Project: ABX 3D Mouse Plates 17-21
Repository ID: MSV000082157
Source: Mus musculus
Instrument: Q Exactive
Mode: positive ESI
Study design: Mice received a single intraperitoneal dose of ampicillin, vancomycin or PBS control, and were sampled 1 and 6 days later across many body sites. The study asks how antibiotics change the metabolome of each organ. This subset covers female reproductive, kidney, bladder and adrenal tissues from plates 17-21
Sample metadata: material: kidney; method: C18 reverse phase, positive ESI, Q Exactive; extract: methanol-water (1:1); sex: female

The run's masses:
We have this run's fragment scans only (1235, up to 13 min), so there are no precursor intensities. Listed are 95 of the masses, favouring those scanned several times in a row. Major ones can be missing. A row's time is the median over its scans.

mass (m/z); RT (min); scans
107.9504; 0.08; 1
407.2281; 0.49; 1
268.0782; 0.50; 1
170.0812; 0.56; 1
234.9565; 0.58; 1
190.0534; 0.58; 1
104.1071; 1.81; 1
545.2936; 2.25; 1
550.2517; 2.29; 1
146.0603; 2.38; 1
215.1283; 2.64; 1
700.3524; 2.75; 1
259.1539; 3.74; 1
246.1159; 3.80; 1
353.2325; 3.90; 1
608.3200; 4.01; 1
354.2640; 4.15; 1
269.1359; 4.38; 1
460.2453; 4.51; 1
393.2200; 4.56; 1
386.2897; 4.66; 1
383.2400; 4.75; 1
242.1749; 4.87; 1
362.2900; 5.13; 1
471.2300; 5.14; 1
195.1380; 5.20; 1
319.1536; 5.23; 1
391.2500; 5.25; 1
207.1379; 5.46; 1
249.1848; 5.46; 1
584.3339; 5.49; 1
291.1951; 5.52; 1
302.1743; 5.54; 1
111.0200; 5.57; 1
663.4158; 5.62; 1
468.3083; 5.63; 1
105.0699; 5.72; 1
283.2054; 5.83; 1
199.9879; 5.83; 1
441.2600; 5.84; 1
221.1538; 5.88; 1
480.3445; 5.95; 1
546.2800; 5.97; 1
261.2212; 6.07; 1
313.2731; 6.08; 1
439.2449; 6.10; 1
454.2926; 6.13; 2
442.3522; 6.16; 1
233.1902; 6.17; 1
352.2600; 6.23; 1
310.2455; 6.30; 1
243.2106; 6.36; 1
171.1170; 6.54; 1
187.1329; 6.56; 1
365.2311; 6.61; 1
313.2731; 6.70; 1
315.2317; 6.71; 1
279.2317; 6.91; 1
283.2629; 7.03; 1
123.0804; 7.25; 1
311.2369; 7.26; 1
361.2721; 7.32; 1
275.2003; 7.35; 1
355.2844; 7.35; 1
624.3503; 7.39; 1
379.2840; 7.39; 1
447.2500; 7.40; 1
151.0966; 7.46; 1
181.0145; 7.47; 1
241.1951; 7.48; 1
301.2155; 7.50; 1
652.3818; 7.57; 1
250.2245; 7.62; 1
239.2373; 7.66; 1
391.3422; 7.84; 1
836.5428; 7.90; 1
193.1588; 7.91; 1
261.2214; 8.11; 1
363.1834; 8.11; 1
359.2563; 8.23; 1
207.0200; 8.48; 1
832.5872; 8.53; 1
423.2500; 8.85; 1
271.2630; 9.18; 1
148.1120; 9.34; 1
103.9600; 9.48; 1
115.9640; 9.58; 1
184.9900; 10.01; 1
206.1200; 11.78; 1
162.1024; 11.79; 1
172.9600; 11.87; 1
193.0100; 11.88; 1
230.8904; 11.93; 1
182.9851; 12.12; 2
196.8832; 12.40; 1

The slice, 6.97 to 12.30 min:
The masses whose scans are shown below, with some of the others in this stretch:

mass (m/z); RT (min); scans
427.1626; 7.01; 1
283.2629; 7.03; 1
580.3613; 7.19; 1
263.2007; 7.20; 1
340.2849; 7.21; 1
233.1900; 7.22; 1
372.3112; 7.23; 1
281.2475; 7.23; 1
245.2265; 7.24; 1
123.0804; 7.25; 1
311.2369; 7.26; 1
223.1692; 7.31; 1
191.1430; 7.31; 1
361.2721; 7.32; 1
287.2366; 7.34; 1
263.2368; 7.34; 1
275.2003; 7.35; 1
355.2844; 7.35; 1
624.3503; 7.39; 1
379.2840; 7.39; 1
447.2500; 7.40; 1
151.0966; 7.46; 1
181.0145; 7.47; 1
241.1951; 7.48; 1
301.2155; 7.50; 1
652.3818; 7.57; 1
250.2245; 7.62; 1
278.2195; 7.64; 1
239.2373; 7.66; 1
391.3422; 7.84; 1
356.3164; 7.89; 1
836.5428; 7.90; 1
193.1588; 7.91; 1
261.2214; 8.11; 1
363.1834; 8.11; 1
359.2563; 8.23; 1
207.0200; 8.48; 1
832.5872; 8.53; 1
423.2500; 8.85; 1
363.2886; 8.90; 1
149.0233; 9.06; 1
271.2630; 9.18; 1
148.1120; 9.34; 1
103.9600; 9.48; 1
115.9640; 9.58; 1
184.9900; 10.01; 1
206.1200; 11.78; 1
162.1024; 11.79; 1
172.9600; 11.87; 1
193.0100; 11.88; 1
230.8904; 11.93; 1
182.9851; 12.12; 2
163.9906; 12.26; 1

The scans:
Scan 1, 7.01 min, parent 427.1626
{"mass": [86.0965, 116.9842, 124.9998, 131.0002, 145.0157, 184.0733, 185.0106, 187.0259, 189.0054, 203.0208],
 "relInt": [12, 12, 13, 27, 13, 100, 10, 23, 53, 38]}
Small ions: 86.0965 C5H12N+. No confident formula. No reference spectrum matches.

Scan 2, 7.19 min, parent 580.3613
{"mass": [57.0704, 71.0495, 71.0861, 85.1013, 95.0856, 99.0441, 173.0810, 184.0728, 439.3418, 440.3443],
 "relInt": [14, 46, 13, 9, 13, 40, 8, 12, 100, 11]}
Fragment formulas: 439.3418 C26H47O5+, 99.0441 C5H7O2+, 71.0495 C4H7O+, 57.0704 C4H9+. Ion formula C28H55NO9P+; adduct and structure open.

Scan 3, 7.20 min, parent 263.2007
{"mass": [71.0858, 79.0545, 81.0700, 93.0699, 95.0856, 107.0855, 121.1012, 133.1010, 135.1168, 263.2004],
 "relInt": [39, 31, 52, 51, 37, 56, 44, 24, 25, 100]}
Assigned product ions: 107.0855 C8H11+, 93.0699 C7H9+, 81.0700 C6H9+. A weak lead: FA 17:3;O, C17H28O3, [M+H-H2O]+.

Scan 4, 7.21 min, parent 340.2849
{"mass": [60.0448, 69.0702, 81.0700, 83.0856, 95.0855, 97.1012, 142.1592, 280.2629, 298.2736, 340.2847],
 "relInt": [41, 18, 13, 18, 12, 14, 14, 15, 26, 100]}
Fragment formulas: 298.2736 C18H36NO2+, 280.2629 C18H34NO+, 97.1012 C7H13+, 83.0856 C6H11+, 69.0702 C5H9+, 60.0448 C2H6NO+. Ion C20H38NO3+, likely [M+H]+ of C20H37NO3; structure open.

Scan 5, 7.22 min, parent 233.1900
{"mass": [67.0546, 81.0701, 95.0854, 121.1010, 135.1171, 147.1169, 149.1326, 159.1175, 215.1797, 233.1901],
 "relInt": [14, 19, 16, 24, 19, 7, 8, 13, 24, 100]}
Ion formula C16H25O+; adduct and structure open.

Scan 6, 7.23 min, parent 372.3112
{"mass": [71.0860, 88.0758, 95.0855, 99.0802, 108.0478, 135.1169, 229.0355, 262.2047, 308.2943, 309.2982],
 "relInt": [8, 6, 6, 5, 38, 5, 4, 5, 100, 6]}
Ion formula C21H42NO4+; adduct and structure open.

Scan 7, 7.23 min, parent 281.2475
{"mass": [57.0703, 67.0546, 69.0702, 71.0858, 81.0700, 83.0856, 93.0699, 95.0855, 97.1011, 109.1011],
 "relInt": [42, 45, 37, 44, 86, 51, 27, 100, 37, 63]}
Ion formula C18H33O2+; adduct and structure open.

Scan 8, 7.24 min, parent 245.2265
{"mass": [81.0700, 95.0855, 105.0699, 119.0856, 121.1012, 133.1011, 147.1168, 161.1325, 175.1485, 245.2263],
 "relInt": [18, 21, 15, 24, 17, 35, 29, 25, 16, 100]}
Peaks explained: 161.1325 C12H17+, 147.1168 C11H15+, 133.1011 C10H13+, 119.0856 C9H11+. Ion formula C18H29+; adduct and structure open. Possibly formed in the source.

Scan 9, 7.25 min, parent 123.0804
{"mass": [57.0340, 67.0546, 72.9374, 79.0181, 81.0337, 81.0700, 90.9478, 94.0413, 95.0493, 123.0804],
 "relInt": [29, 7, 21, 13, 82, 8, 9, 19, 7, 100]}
Ion formula C8H11O+; adduct and structure open. Possibly formed in the source.

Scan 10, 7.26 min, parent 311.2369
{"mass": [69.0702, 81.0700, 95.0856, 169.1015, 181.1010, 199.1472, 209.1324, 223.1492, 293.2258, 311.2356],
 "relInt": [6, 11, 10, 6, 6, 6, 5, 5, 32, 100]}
Tentative composition C22H31O+.

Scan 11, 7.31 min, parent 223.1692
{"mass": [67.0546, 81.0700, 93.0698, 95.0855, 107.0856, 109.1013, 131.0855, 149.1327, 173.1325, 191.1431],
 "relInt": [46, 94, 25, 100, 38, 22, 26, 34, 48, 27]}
Ion formula C14H23O2+; adduct and structure open.

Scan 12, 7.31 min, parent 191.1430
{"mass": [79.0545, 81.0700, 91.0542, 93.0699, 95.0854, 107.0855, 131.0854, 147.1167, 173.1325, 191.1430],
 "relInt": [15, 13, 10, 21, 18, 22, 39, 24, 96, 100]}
Ion formula C13H19O+; adduct and structure open.

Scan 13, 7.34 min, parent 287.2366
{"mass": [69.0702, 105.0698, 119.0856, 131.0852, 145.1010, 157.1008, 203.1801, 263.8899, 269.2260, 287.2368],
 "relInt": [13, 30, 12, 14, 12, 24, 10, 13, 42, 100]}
Ion formula C20H31O+; adduct and structure open.

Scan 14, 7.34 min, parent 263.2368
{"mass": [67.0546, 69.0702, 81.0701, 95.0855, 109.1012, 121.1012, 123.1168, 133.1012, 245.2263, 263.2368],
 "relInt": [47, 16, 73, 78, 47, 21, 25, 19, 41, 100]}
Ion formula C18H31O+; adduct and structure open.

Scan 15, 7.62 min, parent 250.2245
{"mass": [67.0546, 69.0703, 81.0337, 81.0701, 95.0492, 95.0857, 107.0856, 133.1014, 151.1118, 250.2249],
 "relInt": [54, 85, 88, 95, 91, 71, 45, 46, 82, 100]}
Tentative composition C17H29O+. What was isolated is the M+1 isotope of that ion.

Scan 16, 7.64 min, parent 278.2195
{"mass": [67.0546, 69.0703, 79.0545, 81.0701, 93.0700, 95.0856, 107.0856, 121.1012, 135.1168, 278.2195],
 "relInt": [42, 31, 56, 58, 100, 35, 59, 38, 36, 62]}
A weak lead: FA 18:3;O, C18H30O3, [M+H-H2O]+. What was isolated is the M+1 isotope of that ion.

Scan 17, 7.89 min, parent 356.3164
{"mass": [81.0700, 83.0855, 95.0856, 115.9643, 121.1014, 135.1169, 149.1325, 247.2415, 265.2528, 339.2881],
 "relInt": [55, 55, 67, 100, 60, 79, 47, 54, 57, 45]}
Losses from the precursor: C3H9NO2 to 265.2528. Fragment formulas: 135.1169 C10H15+, 95.0856 C7H11+. Ion C21H42NO3+, likely [M+NH4]+ of C21H38O3; structure open.
Structure candidates for C21H38O3 [M+NH4]+, most likely first:
Glycidyl oleate, CCCCCCCCC=CCCCCCCCC(=O)OCC1CO1, p=49%
not listed, p=51%

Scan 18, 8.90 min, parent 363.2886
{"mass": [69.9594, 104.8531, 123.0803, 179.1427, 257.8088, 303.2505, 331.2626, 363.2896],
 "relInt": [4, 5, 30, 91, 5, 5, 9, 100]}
Candidate ion formulas, none certain: C23H39O3+, score 0.53. If C23H39O3+: fragment formulas: 331.2626 C22H35O2+, 179.1427 C12H19O+, 123.0803 C8H11O+. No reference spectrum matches.

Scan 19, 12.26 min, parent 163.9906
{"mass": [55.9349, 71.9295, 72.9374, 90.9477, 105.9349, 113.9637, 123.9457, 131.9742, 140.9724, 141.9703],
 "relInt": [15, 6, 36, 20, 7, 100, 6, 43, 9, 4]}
Reads as inorganic or metal-containing ion.

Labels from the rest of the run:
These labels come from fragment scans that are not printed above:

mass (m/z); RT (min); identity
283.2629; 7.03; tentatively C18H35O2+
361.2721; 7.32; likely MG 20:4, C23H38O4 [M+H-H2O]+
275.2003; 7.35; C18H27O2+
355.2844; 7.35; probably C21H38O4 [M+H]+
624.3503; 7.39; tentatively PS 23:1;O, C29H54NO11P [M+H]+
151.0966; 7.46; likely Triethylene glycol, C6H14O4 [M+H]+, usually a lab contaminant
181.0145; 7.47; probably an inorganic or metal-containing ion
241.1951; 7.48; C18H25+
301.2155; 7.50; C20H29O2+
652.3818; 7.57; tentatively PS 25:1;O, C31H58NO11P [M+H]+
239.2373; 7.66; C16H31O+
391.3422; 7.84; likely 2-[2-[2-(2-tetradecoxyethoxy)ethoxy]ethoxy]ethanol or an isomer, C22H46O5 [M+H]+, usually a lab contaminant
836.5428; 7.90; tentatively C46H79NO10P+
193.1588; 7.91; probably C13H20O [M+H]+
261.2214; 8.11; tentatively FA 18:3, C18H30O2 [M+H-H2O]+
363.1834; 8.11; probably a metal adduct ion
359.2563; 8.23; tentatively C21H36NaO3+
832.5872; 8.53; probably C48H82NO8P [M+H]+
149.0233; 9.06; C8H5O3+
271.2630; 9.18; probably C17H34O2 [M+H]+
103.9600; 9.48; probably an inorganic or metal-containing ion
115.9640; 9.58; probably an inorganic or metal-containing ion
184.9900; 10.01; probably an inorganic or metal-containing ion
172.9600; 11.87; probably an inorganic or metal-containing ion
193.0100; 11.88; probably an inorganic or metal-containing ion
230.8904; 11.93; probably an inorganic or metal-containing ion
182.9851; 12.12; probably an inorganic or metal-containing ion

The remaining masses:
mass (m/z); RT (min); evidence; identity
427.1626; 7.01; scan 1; unknown
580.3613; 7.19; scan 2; C28H55NO9P+
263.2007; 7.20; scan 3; tentatively FA 17:3;O, C17H28O3 [M+H-H2O]+
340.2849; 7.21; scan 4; probably C20H37NO3 [M+H]+
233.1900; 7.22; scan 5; C16H25O+
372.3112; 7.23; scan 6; C21H42NO4+
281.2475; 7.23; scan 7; C18H33O2+
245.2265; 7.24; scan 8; C18H29+
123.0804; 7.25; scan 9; C8H11O+
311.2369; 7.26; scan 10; tentatively C22H31O+
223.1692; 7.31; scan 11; C14H23O2+
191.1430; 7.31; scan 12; C13H19O+
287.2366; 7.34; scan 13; C20H31O+
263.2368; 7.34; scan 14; C18H31O+
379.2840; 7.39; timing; probably [M+H]+ of the molecule that gives 361.2721 (likely MG 20:4)
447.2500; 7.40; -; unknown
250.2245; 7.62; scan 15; perhaps an isotope peak of C17H29O+
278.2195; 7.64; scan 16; perhaps an isotope peak of C18H29O2+
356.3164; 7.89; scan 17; probably C21H38O3 [M+NH4]+
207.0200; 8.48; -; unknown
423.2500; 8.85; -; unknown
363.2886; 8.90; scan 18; unknown
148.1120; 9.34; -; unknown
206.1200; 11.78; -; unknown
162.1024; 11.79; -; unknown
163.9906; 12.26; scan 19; probably an inorganic or metal-containing ion

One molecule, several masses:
- At 7.32 min, 2 masses probably come from one molecule, likely MG 20:4 (C23H38O4): 361.2721 [M+H-H2O]+ and 379.2840 [M+H]+.